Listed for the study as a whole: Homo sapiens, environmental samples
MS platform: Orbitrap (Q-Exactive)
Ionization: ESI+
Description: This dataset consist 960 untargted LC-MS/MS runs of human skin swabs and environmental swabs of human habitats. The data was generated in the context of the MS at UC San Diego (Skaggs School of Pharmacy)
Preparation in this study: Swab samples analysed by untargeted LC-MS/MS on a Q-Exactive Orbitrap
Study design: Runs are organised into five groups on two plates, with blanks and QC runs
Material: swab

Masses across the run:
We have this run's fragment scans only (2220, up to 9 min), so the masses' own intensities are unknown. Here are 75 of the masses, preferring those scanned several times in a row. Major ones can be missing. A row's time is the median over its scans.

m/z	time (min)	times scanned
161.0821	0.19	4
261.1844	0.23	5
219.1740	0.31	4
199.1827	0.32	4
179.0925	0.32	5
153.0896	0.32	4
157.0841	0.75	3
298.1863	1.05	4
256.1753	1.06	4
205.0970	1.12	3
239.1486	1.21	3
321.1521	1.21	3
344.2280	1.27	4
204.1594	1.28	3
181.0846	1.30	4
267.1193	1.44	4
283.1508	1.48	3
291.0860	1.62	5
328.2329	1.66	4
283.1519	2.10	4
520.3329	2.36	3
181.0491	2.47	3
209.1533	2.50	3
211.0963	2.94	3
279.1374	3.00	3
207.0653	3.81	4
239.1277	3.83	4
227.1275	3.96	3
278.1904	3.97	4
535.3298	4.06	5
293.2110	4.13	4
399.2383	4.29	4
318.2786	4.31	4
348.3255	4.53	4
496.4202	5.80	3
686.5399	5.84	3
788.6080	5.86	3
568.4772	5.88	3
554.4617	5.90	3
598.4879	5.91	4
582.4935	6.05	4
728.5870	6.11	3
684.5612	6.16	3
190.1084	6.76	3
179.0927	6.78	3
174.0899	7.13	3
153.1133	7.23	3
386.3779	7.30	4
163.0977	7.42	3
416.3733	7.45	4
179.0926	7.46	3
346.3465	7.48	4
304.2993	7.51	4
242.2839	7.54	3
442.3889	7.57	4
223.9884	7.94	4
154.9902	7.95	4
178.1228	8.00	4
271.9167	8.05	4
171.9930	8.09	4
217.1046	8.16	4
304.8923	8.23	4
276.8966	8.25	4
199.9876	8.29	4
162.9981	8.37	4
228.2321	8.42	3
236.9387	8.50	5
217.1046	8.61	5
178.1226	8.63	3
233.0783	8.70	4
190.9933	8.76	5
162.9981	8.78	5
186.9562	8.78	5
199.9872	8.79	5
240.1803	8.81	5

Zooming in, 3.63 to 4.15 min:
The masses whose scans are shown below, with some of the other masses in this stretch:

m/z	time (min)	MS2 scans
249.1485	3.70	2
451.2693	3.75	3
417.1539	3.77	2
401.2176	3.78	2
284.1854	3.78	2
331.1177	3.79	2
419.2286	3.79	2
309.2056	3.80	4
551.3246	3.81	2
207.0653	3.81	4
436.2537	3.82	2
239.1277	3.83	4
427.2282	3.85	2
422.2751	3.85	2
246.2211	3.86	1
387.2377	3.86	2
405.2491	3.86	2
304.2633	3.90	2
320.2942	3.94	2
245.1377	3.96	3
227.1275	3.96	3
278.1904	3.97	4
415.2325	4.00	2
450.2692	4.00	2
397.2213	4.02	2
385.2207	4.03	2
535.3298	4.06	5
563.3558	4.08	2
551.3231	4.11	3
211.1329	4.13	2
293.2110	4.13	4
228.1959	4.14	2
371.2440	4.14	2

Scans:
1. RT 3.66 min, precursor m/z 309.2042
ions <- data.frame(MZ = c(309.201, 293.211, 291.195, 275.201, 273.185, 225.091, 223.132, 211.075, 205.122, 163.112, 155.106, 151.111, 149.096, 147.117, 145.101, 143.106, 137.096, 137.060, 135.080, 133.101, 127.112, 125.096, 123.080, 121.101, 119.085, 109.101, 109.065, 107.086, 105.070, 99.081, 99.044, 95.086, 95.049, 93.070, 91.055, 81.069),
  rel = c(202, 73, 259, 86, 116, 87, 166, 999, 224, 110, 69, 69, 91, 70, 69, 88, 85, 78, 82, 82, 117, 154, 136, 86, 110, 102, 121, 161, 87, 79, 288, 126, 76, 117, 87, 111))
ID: C18H29O4+; most likely C18H28O4 as [M+H]+. No structure assigned. Estimated probability 0.78.
Peaks: 81.069: C6H9+ | 91.055: C7H7+ | 93.070: C7H9+ | 95.049: C6H7O+ | 95.086: C7H11+ | 99.044: C5H7O2+ | 99.081: C6H11O+ | 105.070: C8H9+ | 107.086: C8H11+ | 109.065: C7H9O+ | 109.101: C8H13+ | 119.085: C9H11+ (C9H18O4 lost) | 121.101: C9H13+ (C9H16O4 lost) | 123.080: C8H11O+ (C10H18O3 lost) | 125.096: C8H13O+ (C10H16O3 lost) | 127.112: C8H15O+ (C10H14O3 lost) | 135.080: C9H11O+ (C9H18O3 lost) | 137.060: C8H9O2+ (C10H20O2 lost) | 137.096: C9H13O+ (C9H16O3 lost) | 143.106: C8H15O2+ (C10H14O2 lost) | 145.101: C11H13+ (C7H16O4 lost) | 147.117: C11H15+ (C7H14O4 lost) | 149.096: C10H13O+ (C8H16O3 lost) | 151.111: C10H15O+ (C8H14O3 lost) | 155.106: C9H15O2+ (C9H14O2 lost) | 163.112: C11H15O+ (C7H14O3 lost) | 205.122: C13H17O2+ (C5H12O2 lost) | 223.132: C13H19O3+ (C5H10O lost) | 273.185: C18H25O2+ (2 H2O lost) | 291.195: C18H27O3+ (H2O lost)

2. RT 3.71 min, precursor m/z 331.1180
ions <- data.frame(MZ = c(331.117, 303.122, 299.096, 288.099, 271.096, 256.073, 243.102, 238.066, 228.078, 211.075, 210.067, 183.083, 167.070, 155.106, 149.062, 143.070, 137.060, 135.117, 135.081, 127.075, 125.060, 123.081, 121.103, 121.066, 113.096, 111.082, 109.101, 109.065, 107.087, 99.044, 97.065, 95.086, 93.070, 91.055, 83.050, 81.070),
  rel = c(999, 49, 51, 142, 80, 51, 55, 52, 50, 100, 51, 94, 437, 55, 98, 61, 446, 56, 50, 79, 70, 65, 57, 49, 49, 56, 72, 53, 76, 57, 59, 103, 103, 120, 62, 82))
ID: C18H19O6+; most likely C18H18O6 as [M+H]+. No structure assigned. Estimated probability 0.79.
Peaks: 81.070: C6H9+ | 83.050: C5H7O+ | 91.055: C7H7+ | 93.070: C7H9+ | 95.086: C7H11+ | 97.065: C6H9O+ | 99.044: C5H7O2+ | 109.065: C7H9O+ | 109.101: C8H13+ | 113.096: C7H13O+ | 123.081: C8H11O+ | 125.060: C7H9O2+ | 127.075: C7H11O2+ | 135.081: C9H11O+ (C9H8O5 lost) | 135.117: C10H15+ (C8H4O6 lost) | 137.060: C8H9O2+ (C10H10O4 lost) | 143.070: C7H11O3+ (C11H8O3 lost) | 167.070: C9H11O3+ (C9H8O3 lost) | 210.067: C14H10O2+• | 211.075: C14H11O2+ (C4H8O4 lost) | 228.078: C14H12O3+• | 243.102: C15H15O3+ (C3H4O3 lost) | 256.073: C15H12O4+• | 271.096: C16H15O4+ (C2H4O2 lost) | 288.099: C16H16O5+• | 303.122: C17H19O5+ (CO lost) | 331.117: C18H19O6+ (precursor)

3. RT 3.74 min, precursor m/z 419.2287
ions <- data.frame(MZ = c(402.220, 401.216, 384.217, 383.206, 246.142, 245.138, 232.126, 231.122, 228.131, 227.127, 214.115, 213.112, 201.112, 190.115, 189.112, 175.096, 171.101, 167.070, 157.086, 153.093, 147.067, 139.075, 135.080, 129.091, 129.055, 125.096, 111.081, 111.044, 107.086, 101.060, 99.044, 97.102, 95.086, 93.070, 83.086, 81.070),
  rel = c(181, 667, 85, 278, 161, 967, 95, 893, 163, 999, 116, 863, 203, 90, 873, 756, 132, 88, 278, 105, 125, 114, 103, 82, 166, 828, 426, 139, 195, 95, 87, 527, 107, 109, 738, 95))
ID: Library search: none. Formula candidates: C20H35O9+, score 0.59; C21H31N4O5+, score 0.41. Top candidate: [M+H]+ of C20H34O9. Assuming C20H35O9+: peaks explained: 401.216 C20H33O8+, 383.206 C20H31O7+, 245.138 C12H21O5+, 231.122 C11H19O5+, 227.127 C12H19O4+, 213.112 C11H17O4+, 201.112 C10H17O4+, 189.112 C9H17O4+, 175.096 C8H15O4+, 171.101 C9H15O3+, 167.070 C9H11O3+, 157.086 C8H13O3+, 139.075 C8H11O2+, 135.080 C9H11O+, 129.091 C7H13O2+, 129.055 C6H9O3+, 125.096 C8H13O+, 111.081 C7H11O+, 111.044 C6H7O2+, 107.086 C8H11+, 101.060 C5H9O2+, 99.044 C5H7O2+, 97.102 C7H13+, 95.086 C7H11+, 93.070 C7H9+, 83.086 C6H11+, 81.070 C6H9+.

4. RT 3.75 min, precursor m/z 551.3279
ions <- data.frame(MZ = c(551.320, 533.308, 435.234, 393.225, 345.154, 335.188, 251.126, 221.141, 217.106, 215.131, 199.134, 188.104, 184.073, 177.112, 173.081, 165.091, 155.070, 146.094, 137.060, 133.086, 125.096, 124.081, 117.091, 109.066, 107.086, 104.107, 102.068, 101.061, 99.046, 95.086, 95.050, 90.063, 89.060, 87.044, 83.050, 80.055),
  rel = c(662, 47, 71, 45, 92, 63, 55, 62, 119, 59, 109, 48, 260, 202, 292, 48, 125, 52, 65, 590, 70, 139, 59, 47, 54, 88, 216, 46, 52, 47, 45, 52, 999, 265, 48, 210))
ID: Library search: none. Formula: undetermined. By mass alone: 125.096 C8H13O+, 117.091 C6H13O2+, 107.086 C8H11+, 104.107 C5H14NO+, 89.060 C4H9O2+, 87.044 C4H7O2+. Possible markers: 89.060 (polyethylene glycol unit).

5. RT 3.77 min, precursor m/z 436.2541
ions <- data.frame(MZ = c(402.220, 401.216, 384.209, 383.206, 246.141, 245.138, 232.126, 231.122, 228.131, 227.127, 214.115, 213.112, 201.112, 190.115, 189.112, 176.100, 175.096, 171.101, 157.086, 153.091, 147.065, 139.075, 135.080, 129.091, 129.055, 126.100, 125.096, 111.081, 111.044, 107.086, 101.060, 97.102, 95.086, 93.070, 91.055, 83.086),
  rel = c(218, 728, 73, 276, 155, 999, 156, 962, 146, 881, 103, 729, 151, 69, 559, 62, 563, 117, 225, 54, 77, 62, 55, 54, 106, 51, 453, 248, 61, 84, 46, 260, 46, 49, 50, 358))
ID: Ion formula probably C20H38NO9+.
Peaks: 83.086: C6H11+ | 91.055: C7H7+ | 93.070: C7H9+ | 95.086: C7H11+ | 97.102: C7H13+ | 101.060: C5H9O2+ | 107.086: C8H11+ | 111.044: C6H7O2+ | 111.081: C7H11O+ | 125.096: C8H13O+ | 129.055: C6H9O3+ | 129.091: C7H13O2+ | 135.080: C9H11O+ | 139.075: C8H11O2+ | 147.065: C6H11O4+ | 153.091: C9H13O2+ | 157.086: C8H13O3+ | 171.101: C9H15O3+ | 175.096: C8H15O4+ | 189.112: C9H17O4+ | 201.112: C10H17O4+ | 213.112: C11H17O4+ | 227.127: C12H19O4+ | 231.122: C11H19O5+ | 245.138: C12H21O5+ (C8H17NO4 lost) | 383.206: C20H31O7+ (2 H2O + NH3 lost) | 401.216: C20H33O8+ (H2O + NH3 lost)

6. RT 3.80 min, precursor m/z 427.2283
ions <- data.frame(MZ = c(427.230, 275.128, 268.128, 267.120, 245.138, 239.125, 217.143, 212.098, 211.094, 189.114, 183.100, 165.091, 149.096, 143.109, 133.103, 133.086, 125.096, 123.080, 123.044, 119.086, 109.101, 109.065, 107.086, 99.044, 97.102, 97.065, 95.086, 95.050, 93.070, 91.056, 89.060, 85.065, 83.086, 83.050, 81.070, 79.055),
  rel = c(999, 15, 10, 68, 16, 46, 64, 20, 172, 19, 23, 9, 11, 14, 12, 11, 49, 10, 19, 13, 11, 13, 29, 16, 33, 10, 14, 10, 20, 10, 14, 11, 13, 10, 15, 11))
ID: Ion formula probably C20H36NaO8+.
Peaks: 79.055: C6H7+ | 81.070: C6H9+ | 83.050: C5H7O+ | 83.086: C6H11+ | 85.065: C5H9O+ | 89.060: C4H9O2+ | 93.070: C7H9+ | 95.050: C6H7O+ | 95.086: C7H11+ | 97.065: C6H9O+ | 97.102: C7H13+ | 99.044: C5H7O2+ | 107.086: C8H11+ | 109.065: C7H9O+ | 109.101: C8H13+ | 119.086: C9H11+ | 123.044: C7H7O2+ | 123.080: C8H11O+ | 125.096: C8H13O+ | 149.096: C10H13O+ | 165.091: C10H13O2+ | 183.100: C8H16NaO3+ | 211.094: C9H16NaO4+ | 217.143: C11H21O4+ | 239.125: C11H20NaO4+ (C9H16O4 lost) | 245.138: C12H21O5+ (C8H15NaO3 lost) | 267.120: C12H20NaO5+ (C8H16O3 lost) | 427.230: C20H36NaO8+ (precursor)

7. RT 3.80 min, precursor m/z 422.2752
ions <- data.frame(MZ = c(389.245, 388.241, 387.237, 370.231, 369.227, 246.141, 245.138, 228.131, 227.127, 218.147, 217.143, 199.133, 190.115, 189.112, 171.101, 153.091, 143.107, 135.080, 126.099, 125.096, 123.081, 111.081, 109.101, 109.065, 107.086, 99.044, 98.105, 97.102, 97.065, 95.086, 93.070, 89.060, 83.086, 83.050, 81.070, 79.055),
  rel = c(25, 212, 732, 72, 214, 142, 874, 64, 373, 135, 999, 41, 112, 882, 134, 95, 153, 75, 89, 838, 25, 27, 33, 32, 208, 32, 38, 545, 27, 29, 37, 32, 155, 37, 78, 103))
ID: Ion formula probably C20H40NO8+.
Peaks: 79.055: C6H7+ | 81.070: C6H9+ | 83.086: C6H11+ | 97.102: C7H13+ | 107.086: C8H11+ | 125.096: C8H13O+ | 135.080: C9H11O+ | 143.107: C8H15O2+ | 153.091: C9H13O2+ | 171.101: C9H15O3+ | 189.112: C9H17O4+ | 199.133: C11H19O3+ | 217.143: C11H21O4+ | 227.127: C12H19O4+ | 245.138: C12H21O5+ (C8H19NO3 lost) | 369.227: C20H33O6+ (2 H2O + NH3 lost) | 387.237: C20H35O7+ (H2O + NH3 lost)

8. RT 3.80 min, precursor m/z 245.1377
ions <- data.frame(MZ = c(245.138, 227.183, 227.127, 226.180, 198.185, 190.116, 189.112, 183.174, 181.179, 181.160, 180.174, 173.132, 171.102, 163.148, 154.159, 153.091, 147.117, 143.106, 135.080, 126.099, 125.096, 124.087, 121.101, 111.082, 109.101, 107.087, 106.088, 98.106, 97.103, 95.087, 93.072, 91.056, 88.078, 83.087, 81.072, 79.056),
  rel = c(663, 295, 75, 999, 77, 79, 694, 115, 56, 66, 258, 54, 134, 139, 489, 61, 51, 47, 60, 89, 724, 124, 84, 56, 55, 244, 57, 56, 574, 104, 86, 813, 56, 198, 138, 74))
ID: Ion formula probably C12H21O5+. This scan alone may not settle the call. Much of the strong signal is not assigned to this ion.

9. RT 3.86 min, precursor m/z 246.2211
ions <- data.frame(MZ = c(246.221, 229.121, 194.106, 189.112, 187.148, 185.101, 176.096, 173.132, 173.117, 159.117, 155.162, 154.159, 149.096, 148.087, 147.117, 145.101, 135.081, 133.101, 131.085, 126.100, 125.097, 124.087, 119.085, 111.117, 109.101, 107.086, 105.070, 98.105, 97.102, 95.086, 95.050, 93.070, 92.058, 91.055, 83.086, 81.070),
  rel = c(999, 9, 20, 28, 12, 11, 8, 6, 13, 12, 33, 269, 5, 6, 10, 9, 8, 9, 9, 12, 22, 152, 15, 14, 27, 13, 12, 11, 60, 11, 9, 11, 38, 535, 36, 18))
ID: The ion is C17H28N+. Estimated probability 1.00.
Chance of each structure: C=CCCCCCC[N+](C)(C)Cc1ccccc1 as [M]+ (in silico) (0.15) | Gamfexine, CN(C)CCC(c1ccccc1)C1CCCCC1 as [M+H]+ (0.06) | none of these (0.79)
Peaks: 83.086: C6H11+ (C11H17N lost) | 91.055: C7H7+ (C10H21N lost) | 97.102: C7H13+ (C10H15N lost) | 109.101: C8H13+ (C9H15N lost) | 154.159: C10H20N+ (C7H8 lost) | 246.221: C17H28N+ (precursor)

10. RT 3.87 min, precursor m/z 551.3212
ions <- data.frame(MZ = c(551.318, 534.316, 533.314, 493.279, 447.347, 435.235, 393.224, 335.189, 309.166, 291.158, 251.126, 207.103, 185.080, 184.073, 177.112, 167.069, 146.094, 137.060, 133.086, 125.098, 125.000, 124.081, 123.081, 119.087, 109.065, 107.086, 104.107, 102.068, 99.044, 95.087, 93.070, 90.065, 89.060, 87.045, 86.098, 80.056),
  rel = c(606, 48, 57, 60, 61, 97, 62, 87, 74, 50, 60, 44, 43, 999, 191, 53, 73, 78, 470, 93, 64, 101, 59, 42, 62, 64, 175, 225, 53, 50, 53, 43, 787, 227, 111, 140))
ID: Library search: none. Formula: undetermined. By mass alone: 123.081 C8H11O+, 109.065 C7H9O+, 107.086 C8H11+, 104.107 C5H14NO+, 99.044 C5H7O2+, 93.070 C7H9+, 89.060 C4H9O2+, 87.045 C4H7O2+. Possible markers: 104.107 (choline), 89.060 (polyethylene glycol unit).

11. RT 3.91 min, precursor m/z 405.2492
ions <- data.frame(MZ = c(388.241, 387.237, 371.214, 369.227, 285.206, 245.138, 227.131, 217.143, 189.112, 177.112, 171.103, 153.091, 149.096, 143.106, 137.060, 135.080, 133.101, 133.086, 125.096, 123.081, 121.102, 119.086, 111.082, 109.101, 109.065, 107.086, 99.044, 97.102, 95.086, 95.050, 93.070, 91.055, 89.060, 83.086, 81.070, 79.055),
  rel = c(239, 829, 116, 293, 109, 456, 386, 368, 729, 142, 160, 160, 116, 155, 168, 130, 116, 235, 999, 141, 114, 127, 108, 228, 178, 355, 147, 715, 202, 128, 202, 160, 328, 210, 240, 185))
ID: Ion formula probably C20H37O8+.
Peaks: 79.055: C6H7+ | 81.070: C6H9+ | 83.086: C6H11+ | 89.060: C4H9O2+ | 91.055: C7H7+ | 93.070: C7H9+ | 95.050: C6H7O+ | 95.086: C7H11+ | 97.102: C7H13+ | 99.044: C5H7O2+ | 107.086: C8H11+ | 109.065: C7H9O+ | 109.101: C8H13+ | 119.086: C9H11+ | 121.102: C9H13+ | 123.081: C8H11O+ | 125.096: C8H13O+ | 135.080: C9H11O+ | 137.060: C8H9O2+ | 143.106: C8H15O2+ | 149.096: C10H13O+ | 153.091: C9H13O2+ | 177.112: C8H17O4+ | 189.112: C9H17O4+ | 217.143: C11H21O4+ (C9H16O4 lost) | 245.138: C12H21O5+ (C8H16O3 lost) | 285.206: C16H29O4+ (C4H8O4 lost) | 369.227: C20H33O6+ (2 H2O lost) | 387.237: C20H35O7+ (H2O lost)

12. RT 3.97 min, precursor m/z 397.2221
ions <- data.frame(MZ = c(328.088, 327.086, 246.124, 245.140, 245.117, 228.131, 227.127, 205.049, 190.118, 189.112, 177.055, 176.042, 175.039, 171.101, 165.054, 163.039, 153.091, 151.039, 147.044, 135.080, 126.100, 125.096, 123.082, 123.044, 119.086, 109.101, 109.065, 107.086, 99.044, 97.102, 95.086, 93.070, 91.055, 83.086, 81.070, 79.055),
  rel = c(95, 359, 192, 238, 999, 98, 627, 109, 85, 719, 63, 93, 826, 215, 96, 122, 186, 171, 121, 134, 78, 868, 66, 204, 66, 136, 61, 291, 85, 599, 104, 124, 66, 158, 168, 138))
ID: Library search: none. Formula: undetermined. By mass alone: 135.080 C9H11O+, 125.096 C8H13O+, 123.044 C7H7O2+, 119.086 C9H11+, 109.101 C8H13+, 109.065 C7H9O+, 107.086 C8H11+, 99.044 C5H7O2+, 97.102 C7H13+, 95.086 C7H11+, 93.070 C7H9+, 91.055 C7H7+, 83.086 C6H11+, 81.070 C6H9+, 79.055 C6H7+.

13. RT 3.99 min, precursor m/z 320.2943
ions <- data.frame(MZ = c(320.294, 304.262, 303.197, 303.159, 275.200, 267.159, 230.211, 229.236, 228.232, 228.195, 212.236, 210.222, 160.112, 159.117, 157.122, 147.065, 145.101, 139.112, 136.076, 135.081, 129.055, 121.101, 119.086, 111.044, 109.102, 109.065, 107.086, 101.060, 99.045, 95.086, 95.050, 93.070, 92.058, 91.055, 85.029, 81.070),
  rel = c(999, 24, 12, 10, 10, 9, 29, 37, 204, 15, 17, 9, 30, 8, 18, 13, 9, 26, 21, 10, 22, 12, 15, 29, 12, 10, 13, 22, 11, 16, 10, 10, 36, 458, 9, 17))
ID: C21H38NO+; most likely C21H38NO as [M]+. No structure assigned. Estimated probability 0.79. Likely class: Benzene and substituted derivatives. This scan alone may not settle the call.
Chance of each structure for C21H38NO [M]+: benzyl-(2-hydroxydodecyl)-dimethylazanium, CCCCCCCCCCC(O)C[N+](C)(C)Cc1ccccc1 (0.12) | none of these (0.88)
Peaks: 91.055: C7H7+ | 136.076: C8H10NO+ (C13H28 lost) | 139.112: C9H15O+ (C12H23N lost) | 160.112: C11H14N+ | 228.232: C14H30NO+ (C7H8 lost) | 320.294: C21H38NO+ (precursor)

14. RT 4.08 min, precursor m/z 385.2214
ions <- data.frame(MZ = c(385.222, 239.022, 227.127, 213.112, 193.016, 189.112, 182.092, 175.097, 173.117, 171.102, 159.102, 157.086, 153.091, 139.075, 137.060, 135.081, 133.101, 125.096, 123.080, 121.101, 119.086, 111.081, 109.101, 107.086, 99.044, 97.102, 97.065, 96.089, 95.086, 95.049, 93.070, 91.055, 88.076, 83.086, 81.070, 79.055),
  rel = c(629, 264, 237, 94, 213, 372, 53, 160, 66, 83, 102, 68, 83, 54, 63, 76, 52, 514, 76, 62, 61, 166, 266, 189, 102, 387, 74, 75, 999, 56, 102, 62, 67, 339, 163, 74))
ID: Ion formula probably C20H33O7+. Another ion of the same compound would help confirm this. Estimated probability 0.71.
Peaks: 79.055: C6H7+ | 81.070: C6H9+ | 83.086: C6H11+ | 91.055: C7H7+ | 93.070: C7H9+ | 95.049: C6H7O+ | 95.086: C7H11+ | 97.065: C6H9O+ | 97.102: C7H13+ | 99.044: C5H7O2+ | 107.086: C8H11+ | 109.101: C8H13+ | 111.081: C7H11O+ | 119.086: C9H11+ | 121.101: C9H13+ | 123.080: C8H11O+ | 125.096: C8H13O+ | 135.081: C9H11O+ | 137.060: C8H9O2+ | 139.075: C8H11O2+ | 153.091: C9H13O2+ | 157.086: C8H13O3+ | 159.102: C8H15O3+ | 171.102: C9H15O3+ | 173.117: C9H17O3+ | 175.097: C8H15O4+ | 189.112: C9H17O4+ (C11H16O3 lost) | 213.112: C11H17O4+ (C9H16O3 lost) | 227.127: C12H19O4+ (C8H14O3 lost) | 385.222: C20H33O7+ (precursor)

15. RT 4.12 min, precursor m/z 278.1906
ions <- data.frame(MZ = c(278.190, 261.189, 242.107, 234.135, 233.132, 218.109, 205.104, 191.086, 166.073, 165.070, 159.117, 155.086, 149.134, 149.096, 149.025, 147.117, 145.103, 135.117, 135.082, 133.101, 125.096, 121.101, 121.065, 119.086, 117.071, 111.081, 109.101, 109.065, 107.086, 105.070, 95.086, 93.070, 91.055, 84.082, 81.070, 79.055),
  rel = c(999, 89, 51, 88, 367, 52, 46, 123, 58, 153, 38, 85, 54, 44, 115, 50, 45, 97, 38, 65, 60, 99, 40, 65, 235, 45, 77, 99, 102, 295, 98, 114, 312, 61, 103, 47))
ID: Ion formula probably C20H24N+. Estimated probability 0.86.
Peaks: 79.055: C6H7+ (C14H17N lost) | 81.070: C6H9+ (C14H15N lost) | 91.055: C7H7+ (C13H17N lost) | 93.070: C7H9+ (C13H15N lost) | 95.086: C7H11+ (C13H13N lost) | 105.070: C8H9+ (C12H15N lost) | 107.086: C8H11+ (C12H13N lost) | 109.101: C8H13+ (C12H11N lost) | 119.086: C9H11+ (C11H13N lost) | 121.101: C9H13+ (C11H11N lost) | 135.117: C10H15+ (C10H9N lost) | 147.117: C11H15+ (C9H9N lost) | 155.086: C12H11+ (C8H13N lost) | 159.117: C12H15+ (C8H9N lost) | 165.070: C13H9+ (C7H15N lost) | 191.086: C15H11+ (C5H13N lost) | 218.109: C17H14+• | 233.132: C18H17+ (C2H7N lost) | 278.190: C20H24N+ (precursor)

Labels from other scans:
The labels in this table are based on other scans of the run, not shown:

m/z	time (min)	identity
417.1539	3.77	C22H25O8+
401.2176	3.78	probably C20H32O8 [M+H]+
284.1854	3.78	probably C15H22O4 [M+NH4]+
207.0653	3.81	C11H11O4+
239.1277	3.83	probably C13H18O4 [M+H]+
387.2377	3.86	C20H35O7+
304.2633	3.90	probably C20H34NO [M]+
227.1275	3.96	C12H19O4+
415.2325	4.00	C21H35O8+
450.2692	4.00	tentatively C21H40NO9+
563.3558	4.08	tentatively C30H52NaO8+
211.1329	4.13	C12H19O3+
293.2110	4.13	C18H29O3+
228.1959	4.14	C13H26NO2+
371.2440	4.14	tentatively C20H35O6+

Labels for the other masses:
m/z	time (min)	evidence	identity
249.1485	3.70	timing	probably [M+H-H2O]+ of the molecule that gives 284.1854 (C15H22O4)
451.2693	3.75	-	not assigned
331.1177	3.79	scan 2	probably C18H18O6 [M+H]+
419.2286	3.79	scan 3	not assigned
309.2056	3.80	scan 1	probably C18H28O4 [M+H]+
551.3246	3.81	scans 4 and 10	not assigned
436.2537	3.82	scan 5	tentatively C20H38NO9+
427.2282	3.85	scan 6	tentatively C20H36NaO8+
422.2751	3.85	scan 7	tentatively C20H40NO8+
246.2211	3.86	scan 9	C17H28N+
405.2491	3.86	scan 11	tentatively C20H37O8+
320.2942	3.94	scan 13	probably C21H38NO [M]+
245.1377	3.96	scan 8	tentatively C12H21O5+ (the spectrum may be mixed)
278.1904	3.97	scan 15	tentatively C20H24N+
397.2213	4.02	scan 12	not assigned
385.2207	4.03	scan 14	tentatively C20H33O7+
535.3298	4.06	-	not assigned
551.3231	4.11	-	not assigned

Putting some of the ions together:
- At 3.78 min, 2 masses probably come from one molecule, C15H22O4: 284.1854 [M+NH4]+ and 249.1485 [M+H-H2O]+.